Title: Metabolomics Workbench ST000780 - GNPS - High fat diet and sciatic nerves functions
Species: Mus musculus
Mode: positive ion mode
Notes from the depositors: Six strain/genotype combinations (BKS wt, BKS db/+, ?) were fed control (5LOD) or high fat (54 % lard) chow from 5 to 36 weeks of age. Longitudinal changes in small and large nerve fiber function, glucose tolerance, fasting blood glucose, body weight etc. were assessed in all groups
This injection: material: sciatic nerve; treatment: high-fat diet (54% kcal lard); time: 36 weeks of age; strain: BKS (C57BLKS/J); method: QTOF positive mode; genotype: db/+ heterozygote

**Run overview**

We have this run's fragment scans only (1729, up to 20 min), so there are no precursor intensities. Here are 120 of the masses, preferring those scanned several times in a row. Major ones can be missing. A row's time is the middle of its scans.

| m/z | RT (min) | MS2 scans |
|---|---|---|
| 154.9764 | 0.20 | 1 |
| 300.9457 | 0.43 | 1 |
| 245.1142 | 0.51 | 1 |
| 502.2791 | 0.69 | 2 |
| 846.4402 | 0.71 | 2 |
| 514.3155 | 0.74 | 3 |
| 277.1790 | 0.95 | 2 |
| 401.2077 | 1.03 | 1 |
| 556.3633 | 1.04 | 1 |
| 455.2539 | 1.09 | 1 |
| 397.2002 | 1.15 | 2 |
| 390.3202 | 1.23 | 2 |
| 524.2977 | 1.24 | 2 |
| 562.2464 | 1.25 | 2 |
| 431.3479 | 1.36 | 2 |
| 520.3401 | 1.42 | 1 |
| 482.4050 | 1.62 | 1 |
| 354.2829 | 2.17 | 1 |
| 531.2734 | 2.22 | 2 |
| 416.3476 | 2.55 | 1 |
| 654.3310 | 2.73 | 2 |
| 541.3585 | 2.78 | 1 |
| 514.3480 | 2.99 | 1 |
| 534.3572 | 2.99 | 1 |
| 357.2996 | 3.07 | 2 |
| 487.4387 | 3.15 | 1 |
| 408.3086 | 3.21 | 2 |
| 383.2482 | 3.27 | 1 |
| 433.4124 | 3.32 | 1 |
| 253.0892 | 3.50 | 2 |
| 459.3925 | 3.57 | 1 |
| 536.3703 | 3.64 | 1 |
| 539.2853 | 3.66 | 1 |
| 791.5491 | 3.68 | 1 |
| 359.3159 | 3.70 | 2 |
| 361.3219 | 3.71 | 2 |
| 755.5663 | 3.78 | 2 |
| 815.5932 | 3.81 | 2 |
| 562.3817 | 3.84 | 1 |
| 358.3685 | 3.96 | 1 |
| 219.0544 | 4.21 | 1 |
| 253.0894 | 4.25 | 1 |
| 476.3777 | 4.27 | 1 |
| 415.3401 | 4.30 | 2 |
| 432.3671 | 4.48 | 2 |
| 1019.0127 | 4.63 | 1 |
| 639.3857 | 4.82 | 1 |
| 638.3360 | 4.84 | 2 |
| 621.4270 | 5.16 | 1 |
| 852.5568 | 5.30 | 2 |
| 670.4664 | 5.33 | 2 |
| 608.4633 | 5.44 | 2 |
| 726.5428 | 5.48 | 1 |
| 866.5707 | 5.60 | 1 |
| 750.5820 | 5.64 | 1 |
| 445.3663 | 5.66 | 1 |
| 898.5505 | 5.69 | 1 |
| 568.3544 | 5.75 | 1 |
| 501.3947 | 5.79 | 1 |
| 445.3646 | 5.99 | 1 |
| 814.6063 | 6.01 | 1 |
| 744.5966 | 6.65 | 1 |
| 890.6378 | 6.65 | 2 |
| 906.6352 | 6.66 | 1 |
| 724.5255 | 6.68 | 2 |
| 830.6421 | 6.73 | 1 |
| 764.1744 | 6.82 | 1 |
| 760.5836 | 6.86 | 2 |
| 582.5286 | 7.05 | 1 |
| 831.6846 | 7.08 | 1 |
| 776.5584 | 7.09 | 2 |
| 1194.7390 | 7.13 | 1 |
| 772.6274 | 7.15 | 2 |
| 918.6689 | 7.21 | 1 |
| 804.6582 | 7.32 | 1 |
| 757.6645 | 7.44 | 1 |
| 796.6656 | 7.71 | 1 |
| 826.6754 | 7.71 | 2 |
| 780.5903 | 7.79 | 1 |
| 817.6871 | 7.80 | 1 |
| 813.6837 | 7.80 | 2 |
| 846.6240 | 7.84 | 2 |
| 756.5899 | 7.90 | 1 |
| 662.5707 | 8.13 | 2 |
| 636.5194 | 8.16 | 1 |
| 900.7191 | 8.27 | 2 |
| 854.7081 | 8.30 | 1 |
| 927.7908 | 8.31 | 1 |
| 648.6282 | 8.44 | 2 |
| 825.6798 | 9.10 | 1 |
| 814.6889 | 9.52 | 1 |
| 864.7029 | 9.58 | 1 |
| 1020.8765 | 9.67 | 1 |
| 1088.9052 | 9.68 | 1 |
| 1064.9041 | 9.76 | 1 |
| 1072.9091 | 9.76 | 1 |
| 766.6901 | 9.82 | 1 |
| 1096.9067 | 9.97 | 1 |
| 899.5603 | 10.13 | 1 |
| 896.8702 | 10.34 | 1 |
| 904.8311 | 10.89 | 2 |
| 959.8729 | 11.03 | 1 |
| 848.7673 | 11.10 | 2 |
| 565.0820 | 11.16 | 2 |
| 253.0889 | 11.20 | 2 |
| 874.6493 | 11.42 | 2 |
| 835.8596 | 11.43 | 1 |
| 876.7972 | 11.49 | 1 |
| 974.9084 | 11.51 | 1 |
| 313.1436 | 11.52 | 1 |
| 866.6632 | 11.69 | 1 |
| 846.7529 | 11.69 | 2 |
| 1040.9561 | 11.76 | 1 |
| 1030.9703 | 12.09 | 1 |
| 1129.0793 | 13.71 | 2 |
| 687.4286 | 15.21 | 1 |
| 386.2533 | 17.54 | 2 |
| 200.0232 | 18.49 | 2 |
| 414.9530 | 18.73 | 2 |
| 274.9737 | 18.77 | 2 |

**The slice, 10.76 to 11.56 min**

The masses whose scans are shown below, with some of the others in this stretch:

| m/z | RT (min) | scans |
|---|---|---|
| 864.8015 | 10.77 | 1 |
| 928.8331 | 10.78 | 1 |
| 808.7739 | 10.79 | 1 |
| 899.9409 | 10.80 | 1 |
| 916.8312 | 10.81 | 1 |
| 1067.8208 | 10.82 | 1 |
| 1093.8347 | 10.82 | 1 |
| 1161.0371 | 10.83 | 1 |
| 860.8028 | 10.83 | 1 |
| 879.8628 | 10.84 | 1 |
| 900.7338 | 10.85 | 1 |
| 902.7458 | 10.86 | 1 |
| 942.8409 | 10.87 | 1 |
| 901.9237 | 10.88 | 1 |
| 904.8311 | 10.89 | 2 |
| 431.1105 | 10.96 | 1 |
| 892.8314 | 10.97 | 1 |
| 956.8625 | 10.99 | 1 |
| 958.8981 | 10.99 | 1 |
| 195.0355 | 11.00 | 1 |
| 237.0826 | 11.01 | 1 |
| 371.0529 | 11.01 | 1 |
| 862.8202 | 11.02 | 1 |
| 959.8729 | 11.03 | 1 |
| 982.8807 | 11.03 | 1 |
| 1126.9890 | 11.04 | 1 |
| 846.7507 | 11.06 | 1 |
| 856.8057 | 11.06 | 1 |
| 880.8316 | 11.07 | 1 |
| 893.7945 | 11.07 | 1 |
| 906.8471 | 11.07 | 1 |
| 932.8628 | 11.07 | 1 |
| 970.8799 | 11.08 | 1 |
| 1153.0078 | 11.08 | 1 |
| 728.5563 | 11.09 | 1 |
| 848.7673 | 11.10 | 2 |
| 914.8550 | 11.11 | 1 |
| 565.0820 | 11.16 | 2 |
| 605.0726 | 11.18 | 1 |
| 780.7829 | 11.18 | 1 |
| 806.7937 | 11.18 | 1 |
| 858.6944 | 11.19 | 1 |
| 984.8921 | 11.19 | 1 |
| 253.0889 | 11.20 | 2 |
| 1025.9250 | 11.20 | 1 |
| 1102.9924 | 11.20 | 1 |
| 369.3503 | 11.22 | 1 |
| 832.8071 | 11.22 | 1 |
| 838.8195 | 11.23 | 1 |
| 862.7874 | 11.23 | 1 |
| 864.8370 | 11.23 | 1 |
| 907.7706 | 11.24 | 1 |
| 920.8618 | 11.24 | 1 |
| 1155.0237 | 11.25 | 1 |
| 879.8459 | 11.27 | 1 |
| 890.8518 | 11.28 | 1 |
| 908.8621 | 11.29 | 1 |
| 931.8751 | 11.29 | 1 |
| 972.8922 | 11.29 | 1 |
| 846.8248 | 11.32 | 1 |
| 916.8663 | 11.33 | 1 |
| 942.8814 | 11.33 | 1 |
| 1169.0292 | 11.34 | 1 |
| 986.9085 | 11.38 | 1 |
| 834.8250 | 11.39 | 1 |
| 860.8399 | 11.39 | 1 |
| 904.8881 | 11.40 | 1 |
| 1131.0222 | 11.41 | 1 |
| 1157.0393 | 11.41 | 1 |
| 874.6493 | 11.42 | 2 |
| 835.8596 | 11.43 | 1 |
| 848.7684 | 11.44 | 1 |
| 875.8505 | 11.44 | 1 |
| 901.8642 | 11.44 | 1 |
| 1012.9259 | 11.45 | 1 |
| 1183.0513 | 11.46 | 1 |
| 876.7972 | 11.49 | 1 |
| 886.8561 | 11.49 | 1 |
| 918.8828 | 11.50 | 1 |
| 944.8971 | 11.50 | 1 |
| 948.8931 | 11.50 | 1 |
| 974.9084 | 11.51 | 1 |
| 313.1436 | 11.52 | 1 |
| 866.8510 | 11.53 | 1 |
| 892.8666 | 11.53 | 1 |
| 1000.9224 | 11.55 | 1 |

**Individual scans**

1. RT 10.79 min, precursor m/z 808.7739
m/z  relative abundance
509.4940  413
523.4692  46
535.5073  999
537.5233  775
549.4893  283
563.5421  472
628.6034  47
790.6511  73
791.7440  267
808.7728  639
Likely formula C51H98O5 ([M+NH4]+, ion C51H102NO5+). Estimated probability 0.99. Likely class: Glycerolipids.
Peaks: 509.4940: C33H65O3+; 535.5073: C35H67O3+; 537.5233: C35H69O3+; 563.5421: C37H71O3+; 808.7728: precursor

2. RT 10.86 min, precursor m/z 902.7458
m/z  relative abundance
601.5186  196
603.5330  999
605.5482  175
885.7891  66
Likely formula C55H96O8 ([M+NH4]+, ion C55H100NO8+). Estimated probability 0.88.
Peaks: 601.5186: C39H69O4+; 603.5330: C39H71O4+; 605.5482: C39H73O4+

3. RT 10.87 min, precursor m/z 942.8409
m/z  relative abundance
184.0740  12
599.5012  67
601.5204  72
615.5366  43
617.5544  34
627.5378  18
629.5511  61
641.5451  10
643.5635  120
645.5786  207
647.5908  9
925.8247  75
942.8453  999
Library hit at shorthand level: TG 57:4 | C60H108O6 | [M+NH4]+. Only the total of carbons and double bonds is known. Compound class: triacylglycerol.
Peaks: 599.5012: C39H67O4+; 601.5204: C39H69O4+; 617.5544: C40H73O4+; 627.5378: C41H71O4+; 629.5511: C41H73O4+; 643.5635: C42H75O4+; 645.5786: C42H77O4+; 942.8453: precursor

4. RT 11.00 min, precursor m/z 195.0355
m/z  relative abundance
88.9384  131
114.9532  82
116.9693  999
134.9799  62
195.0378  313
Likely inorganic or metal-containing ion. Estimated probability 0.80.

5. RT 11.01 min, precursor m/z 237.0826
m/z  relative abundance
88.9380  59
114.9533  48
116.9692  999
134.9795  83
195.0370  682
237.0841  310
Likely inorganic or metal-containing ion. Estimated probability 0.93.

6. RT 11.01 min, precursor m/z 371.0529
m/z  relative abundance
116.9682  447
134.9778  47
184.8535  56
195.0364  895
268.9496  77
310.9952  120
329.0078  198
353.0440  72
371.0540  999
Likely metal adduct ion. Estimated probability 0.78.

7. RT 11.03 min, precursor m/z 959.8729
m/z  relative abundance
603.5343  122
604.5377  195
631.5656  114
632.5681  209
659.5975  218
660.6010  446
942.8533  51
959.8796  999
Ion formula probably C60H115N2O6+. This ion alone may not settle the call. Estimated probability 0.82.
Peaks: 942.8533: C60H112NO6+ loss of NH3; 959.8796: precursor

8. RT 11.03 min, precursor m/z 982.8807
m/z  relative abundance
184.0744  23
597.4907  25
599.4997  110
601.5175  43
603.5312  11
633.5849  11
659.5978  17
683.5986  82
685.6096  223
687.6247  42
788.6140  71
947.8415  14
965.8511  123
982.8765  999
Level 3: TG 60:5 | C63H112O6 | [M+NH4]+.
Peaks: 597.4907: C39H65O4+; 601.5175: C39H69O4+; 633.5849: C41H77O4+; 659.5978: C43H79O4+; 683.5986: C45H79O4+; 685.6096: C45H81O4+; 947.8415: C63H111O5+ loss of H2O + NH3; 965.8511: C63H113O6+ loss of NH3; 982.8765: precursor

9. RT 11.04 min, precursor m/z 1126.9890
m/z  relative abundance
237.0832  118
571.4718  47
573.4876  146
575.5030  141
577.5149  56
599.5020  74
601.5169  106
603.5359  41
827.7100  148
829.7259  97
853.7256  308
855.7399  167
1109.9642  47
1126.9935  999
Ion formula probably C71H132NO8+. Estimated probability 0.67. Likely class: Glycerolipids.
Peaks: 827.7100: C53H95O6+; 829.7259: C53H97O6+; 853.7256: C55H97O6+; 855.7399: C55H99O6+; 1109.9642: C71H129O8+ loss of NH3; 1126.9935: precursor

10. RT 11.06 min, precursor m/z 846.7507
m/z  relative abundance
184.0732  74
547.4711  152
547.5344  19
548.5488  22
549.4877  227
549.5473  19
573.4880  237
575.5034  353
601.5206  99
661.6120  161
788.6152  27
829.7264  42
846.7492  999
[M+NH4]+ of TG 50:3, C53H96O6 (rule-based lipid annotation).
Peaks: 547.4711: C35H63O4+; 549.4877: C35H65O4+; 573.4880: C37H65O4+; 575.5034: C37H67O4+; 601.5206: C39H69O4+; 661.6120: C43H81O4+; 829.7264: C53H97O6+ loss of NH3; 846.7492: precursor

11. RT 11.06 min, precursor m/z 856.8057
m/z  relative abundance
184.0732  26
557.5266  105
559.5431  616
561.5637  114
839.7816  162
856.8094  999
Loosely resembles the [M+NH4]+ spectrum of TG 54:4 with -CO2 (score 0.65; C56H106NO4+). Precursor loses NH3 to 839.7816.

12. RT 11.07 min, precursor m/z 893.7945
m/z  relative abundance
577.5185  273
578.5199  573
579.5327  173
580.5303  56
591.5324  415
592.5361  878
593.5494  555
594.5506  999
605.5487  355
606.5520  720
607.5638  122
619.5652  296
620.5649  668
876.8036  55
Composition C57H106NaO5+; not identified further. This ion alone may not settle the call.

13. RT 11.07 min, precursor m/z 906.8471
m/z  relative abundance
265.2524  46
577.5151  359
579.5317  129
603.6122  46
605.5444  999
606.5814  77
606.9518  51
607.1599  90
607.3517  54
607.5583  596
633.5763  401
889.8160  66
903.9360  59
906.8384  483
Composition C57H112NO6+; not identified further. This scan alone may not settle the call.

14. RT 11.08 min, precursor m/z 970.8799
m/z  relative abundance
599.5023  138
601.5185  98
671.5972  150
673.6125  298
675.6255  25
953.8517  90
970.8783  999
Level 3: TG 59:4 | C62H112O6 | [M+NH4]+.
Peaks: 599.5023: C39H67O4+; 601.5185: C39H69O4+; 671.5972: C44H79O4+; 673.6125: C44H81O4+; 675.6255: C44H83O4+; 953.8517: C62H113O6+ loss of NH3; 970.8783: precursor

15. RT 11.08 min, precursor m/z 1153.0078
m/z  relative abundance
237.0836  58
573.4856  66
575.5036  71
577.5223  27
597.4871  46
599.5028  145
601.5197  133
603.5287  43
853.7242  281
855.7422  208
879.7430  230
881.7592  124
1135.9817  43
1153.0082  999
Composition C73H134NO8+; not identified further. Estimated probability 0.98. Likely class: Glycerolipids.
Peaks: 853.7242: C55H97O6+; 855.7422: C55H99O6+; 879.7430: C57H99O6+; 881.7592: C57H101O6+; 1135.9817: C73H131O8+ loss of NH3; 1153.0082: precursor

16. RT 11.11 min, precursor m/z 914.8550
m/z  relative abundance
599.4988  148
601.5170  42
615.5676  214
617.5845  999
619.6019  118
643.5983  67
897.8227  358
Likely formula C59H108O5 ([M+NH4]+, ion C59H112NO5+). Estimated probability 0.93. Likely class: Glycerolipids.
Peaks: 601.5170: C39H69O4+; 617.5845: C41H77O3+; 619.6019: C41H79O3+; 897.8227: C59H109O5+ loss of NH3

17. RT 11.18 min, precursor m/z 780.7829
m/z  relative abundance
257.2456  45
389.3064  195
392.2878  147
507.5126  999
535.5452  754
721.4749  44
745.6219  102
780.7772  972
Ion formula probably C50H102NO4+. Estimated probability 0.70.
Peaks: 507.5126: C34H67O2+; 535.5452: C36H71O2+; 780.7772: precursor

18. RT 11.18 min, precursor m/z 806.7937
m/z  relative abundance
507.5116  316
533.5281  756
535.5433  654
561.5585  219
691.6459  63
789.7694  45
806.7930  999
Ion formula probably C52H104NO4+. Estimated probability 0.62.
Peaks: 507.5116: C34H67O2+; 533.5281: C36H69O2+; 535.5433: C36H71O2+; 561.5585: C38H73O2+; 789.7694: C52H101O4+ loss of NH3; 806.7930: precursor

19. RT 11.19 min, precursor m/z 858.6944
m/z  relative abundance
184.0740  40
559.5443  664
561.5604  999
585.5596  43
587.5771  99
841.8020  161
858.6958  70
Ion formula probably C51H97KNO6+. This ion alone may not settle the call. Estimated probability 0.86.
Peaks: 559.5443: C38H71O2+; 561.5604: C38H73O2+; 585.5596: C40H73O2+; 587.5771: C40H75O2+; 858.6958: precursor

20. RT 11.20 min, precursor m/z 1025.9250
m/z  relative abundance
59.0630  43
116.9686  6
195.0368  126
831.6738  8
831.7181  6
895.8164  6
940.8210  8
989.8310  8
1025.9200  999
Ion formula probably C65H121N2O6+. This ion alone may not settle the call.

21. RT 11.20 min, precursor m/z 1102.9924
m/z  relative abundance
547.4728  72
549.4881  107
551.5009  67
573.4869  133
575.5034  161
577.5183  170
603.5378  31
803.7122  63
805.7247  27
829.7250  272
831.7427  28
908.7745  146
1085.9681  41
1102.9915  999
Ion formula probably C69H132NO8+.

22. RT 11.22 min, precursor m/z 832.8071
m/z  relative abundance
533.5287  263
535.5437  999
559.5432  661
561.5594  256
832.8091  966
Ion formula probably C54H106NO4+. This ion alone may not settle the call. Estimated probability 0.55.
Peaks: 533.5287: C36H69O2+; 535.5437: C36H71O2+; 559.5432: C38H71O2+; 561.5594: C38H73O2+; 832.8091: precursor

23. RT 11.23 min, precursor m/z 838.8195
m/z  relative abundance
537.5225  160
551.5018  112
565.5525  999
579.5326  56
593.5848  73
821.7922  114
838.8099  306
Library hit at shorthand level: TG O-50:0 | C53H104O5 | [M+NH4]+. (ether triacylglycerol).
Peaks: 537.5225: C35H69O3+; 593.5848: C39H77O3+

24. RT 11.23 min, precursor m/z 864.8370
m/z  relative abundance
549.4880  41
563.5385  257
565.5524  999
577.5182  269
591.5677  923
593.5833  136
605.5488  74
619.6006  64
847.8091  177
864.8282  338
Ion formula probably C55H110NO5+. This scan alone may not settle the call.

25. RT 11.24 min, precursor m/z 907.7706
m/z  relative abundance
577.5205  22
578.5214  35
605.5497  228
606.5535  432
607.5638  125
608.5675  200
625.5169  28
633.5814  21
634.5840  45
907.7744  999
Ion formula probably C57H104NaO6+. This spectrum alone may not be enough to confirm it. Estimated probability 0.62.

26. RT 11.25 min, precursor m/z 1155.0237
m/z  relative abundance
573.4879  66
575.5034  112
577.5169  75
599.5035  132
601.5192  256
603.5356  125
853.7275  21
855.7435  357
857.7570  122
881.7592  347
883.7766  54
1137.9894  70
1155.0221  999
Likely formula C73H132O8 ([M+NH4]+, ion C73H136NO8+). Estimated probability 0.99. Likely class: Glycerolipids.
Peaks: 853.7275: C55H97O6+; 855.7435: C55H99O6+; 857.7570: C55H101O6+; 881.7592: C57H101O6+; 883.7766: C57H103O6+; 1155.0221: precursor
Possible structures for C73H132O8 [M+NH4]+ (probability): CCCCCC=CCC=CCCCCCCCC(=O)OCC(COC(=O)CCCCCCCC=CCC=CCCCCC)OC(=O)CCCCCCCC(CCCCCCCCC)OC(=O)CCCCCCCCCCCCCCC (0.22); CCCCCC=CCC=CCCCCCCCC(=O)OCC(COC(=O)CCCCCCCC=CCC=CCCCCC)OC(=O)CCCCCC(CCCCCCCCCCC)OC(=O)CCCCCCCCCCCCCCC (0.18); CCCCCC=CCC=CCCCCCCCC(=O)OCC(COC(=O)CCCCCCCC=CCC=CCCCCC)OC(=O)CCCC(CCCCCCCCCCCCC)OC(=O)CCCCCCCCCCCCCCC (0.13); something else (0.47)

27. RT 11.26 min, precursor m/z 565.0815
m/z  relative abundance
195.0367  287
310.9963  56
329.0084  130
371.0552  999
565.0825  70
Ranked ion formulas (unconfirmed): C27H22N2O8PS+ 0.13.

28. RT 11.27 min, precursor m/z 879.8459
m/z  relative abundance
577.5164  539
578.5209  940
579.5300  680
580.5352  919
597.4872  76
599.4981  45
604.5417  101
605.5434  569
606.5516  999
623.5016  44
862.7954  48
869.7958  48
Ion formula probably C55H111N2O5+. This ion alone may not settle the call.

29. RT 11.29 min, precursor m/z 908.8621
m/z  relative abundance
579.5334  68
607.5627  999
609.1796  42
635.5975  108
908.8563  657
triacylglycerol; TG 54:0; C57H110O6; [M+NH4]+.
Peaks: 579.5334: C37H71O4+; 635.5975: C41H79O4+; 908.8563: precursor

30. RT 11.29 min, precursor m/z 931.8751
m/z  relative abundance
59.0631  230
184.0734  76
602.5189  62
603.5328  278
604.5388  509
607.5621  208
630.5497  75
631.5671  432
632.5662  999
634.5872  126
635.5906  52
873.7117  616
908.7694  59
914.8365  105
Composition C59H115N2O5+; not identified further. This ion alone may not settle the call. Estimated probability 0.92.
Peaks: 603.5328: C39H71O4+; 631.5671: C41H75O4+; 632.5662: C40H74NO4+

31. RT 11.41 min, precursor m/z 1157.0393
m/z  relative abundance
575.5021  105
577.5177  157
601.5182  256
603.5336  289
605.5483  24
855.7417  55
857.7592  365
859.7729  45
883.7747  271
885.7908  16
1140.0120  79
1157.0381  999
Likely formula C73H134O8 ([M+NH4]+, ion C73H138NO8+). Estimated probability 0.97. Likely class: Glycerolipids.
Peaks: 855.7417: C55H99O6+; 857.7592: C55H101O6+; 859.7729: C55H103O6+; 883.7747: C57H103O6+; 885.7908: C57H105O6+; 1140.0120: C73H135O8+ loss of NH3; 1157.0381: precursor
Possible structures for C73H134O8 [M+NH4]+ (probability): CCCCCC=CCC=CCCCCCCCC(=O)OC(COC(=O)CCCCCCCC=CCCCCCCCC)COC(=O)CCCCCC(CCCCCCCCCCC)OC(=O)CCCCCCCCCCCCCCC (in silico) (0.06); CCCCCC=CCC=CCCCCCCCC(=O)OC(COC(=O)CCCCCCCC=CCCCCCCCC)COC(=O)CCCCCCCC(CCCCCCCCC)OC(=O)CCCCCCCCCCCCCCC (in silico) (0.05); CCCCCC=CCC=CCCCCCCCC(=O)OC(COC(=O)CCCCCCCC=CCCCCCCCC)COC(=O)CCCC(CCCCCCCCCCCCC)OC(=O)CCCCCCCCCCCCCCC (in silico) (0.03); something else (0.86)

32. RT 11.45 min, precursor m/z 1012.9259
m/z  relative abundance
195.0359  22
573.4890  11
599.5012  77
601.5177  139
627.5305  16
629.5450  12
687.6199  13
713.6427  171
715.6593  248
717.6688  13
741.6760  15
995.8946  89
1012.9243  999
Composition C65H122NO6+; not identified further. Estimated probability 1.00. Likely class: Glycerolipids.
Peaks: 573.4890: C37H65O4+; 599.5012: C39H67O4+; 601.5177: C39H69O4+; 713.6427: C47H85O4+; 715.6593: C47H87O4+; 741.6760: C49H89O4+; 1012.9243: precursor

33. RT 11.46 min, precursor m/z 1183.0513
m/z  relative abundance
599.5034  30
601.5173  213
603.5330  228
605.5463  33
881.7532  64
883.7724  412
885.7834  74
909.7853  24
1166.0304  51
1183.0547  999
Likely formula C75H136O8 ([M+NH4]+, ion C75H140NO8+). Estimated probability 0.94. Likely class: Glycerolipids.
Peaks: 881.7532: C56H99NO6+•; 883.7724: C57H103O6+; 885.7834: C56H103NO6+•; 1166.0304: C75H137O8+ loss of NH3; 1183.0547: precursor

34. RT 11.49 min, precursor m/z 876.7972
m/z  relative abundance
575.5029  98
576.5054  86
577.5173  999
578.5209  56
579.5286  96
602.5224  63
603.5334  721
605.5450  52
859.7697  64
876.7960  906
[M+NH4]+ of TG 52:2, C55H102O6 (rule-based lipid annotation).
Peaks: 575.5029: C37H67O4+; 577.5173: C37H69O4+; 603.5334: C39H71O4+; 876.7960: precursor

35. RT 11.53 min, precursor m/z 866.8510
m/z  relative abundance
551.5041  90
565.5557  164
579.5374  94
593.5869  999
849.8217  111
Ion formula probably C55H112NO5+.
Peaks: 565.5557: C37H73O3+; 593.5869: C39H77O3+

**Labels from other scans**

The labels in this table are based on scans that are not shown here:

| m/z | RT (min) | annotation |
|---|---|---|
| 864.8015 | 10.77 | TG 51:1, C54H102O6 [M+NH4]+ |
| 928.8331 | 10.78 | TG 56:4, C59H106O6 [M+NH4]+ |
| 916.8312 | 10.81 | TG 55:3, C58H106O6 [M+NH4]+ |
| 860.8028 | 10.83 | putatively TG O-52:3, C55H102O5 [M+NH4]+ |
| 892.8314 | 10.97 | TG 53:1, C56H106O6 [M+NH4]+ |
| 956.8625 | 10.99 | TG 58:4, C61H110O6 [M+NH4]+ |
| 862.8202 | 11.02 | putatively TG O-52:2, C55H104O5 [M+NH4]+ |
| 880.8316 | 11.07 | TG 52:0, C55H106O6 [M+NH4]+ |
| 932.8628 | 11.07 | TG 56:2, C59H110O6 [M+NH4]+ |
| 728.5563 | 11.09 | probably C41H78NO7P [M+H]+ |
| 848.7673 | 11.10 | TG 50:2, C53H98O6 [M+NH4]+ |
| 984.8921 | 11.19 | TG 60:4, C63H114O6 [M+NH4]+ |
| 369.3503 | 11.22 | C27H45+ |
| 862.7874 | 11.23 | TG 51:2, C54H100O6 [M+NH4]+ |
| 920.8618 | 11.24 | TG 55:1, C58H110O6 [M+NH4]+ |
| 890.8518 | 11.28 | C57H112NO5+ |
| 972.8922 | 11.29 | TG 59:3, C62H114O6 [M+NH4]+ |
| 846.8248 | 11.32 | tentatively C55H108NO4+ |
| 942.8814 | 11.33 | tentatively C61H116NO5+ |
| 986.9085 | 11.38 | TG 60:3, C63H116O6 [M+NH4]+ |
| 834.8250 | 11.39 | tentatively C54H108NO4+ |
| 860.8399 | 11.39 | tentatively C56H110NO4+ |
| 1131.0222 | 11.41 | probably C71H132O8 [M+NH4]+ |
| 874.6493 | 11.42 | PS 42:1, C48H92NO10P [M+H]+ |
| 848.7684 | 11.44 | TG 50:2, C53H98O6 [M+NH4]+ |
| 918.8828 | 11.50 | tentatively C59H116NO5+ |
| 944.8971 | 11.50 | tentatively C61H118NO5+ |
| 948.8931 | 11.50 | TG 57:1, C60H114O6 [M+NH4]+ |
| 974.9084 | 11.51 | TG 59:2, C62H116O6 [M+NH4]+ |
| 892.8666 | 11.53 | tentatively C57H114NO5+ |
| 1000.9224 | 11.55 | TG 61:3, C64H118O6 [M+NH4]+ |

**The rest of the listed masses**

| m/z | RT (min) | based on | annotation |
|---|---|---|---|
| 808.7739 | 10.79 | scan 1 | probably C51H98O5 [M+NH4]+ |
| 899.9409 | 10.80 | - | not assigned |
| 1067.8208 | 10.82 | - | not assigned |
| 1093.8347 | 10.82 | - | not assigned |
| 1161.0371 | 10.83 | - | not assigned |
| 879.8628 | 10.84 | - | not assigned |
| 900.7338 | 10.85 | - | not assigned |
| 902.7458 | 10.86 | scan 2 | probably C55H96O8 [M+NH4]+ |
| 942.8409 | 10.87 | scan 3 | putatively TG 57:4, C60H108O6 [M+NH4]+ |
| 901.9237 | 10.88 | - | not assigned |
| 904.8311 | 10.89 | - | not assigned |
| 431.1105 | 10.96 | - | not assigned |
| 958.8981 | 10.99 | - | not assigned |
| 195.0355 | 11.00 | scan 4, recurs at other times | probably an inorganic or metal-containing ion (perhaps background, or a peak's tail) |
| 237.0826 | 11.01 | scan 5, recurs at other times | probably an inorganic or metal-containing ion (perhaps background, or a peak's tail) |
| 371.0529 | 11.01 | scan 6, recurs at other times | probably a metal adduct ion (perhaps background, or a peak's tail) |
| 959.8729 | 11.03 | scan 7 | tentatively C60H115N2O6+ |
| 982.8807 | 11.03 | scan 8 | TG 60:5, C63H112O6 [M+NH4]+ |
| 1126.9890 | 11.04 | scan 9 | tentatively C71H132NO8+ |
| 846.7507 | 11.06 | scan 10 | TG 50:3, C53H96O6 [M+NH4]+ |
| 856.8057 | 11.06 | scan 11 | not assigned |
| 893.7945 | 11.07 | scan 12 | probably C57H106NaO5+ |
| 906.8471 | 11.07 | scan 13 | probably C57H112NO6+ |
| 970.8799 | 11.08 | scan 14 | TG 59:4, C62H112O6 [M+NH4]+ |
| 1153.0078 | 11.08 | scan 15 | C73H134NO8+ |
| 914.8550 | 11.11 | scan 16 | probably C59H108O5 [M+NH4]+ |
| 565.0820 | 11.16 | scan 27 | not assigned |
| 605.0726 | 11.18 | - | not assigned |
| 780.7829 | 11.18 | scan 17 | tentatively C50H102NO4+ |
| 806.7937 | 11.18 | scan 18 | tentatively C52H104NO4+ |
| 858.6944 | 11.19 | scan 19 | tentatively C51H97KNO6+ |
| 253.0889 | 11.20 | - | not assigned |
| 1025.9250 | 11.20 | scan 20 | tentatively C65H121N2O6+ |
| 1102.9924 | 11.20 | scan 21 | tentatively C69H132NO8+ |
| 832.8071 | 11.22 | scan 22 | tentatively C54H106NO4+ |
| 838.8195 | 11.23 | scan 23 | putatively TG O-50:0, C53H104O5 [M+NH4]+ |
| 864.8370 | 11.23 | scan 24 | tentatively C55H110NO5+ |
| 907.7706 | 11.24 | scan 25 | tentatively C57H104NaO6+ |
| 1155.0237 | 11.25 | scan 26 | probably C73H132O8 [M+NH4]+ |
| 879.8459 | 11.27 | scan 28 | tentatively C55H111N2O5+ |
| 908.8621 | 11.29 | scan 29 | TG 54:0, C57H110O6 [M+NH4]+ |
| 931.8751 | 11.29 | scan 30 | probably C59H115N2O5+ |
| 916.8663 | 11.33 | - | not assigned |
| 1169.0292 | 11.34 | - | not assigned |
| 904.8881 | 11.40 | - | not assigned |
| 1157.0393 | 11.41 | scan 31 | probably C73H134O8 [M+NH4]+ |
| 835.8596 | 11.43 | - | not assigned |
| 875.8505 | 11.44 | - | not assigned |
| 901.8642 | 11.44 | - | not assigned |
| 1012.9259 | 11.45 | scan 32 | C65H122NO6+ |
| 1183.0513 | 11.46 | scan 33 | probably C75H136O8 [M+NH4]+ |
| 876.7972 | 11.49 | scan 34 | TG 52:2, C55H102O6 [M+NH4]+ |
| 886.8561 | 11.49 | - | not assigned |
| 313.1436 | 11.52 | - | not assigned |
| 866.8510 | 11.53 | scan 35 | tentatively C55H112NO5+ |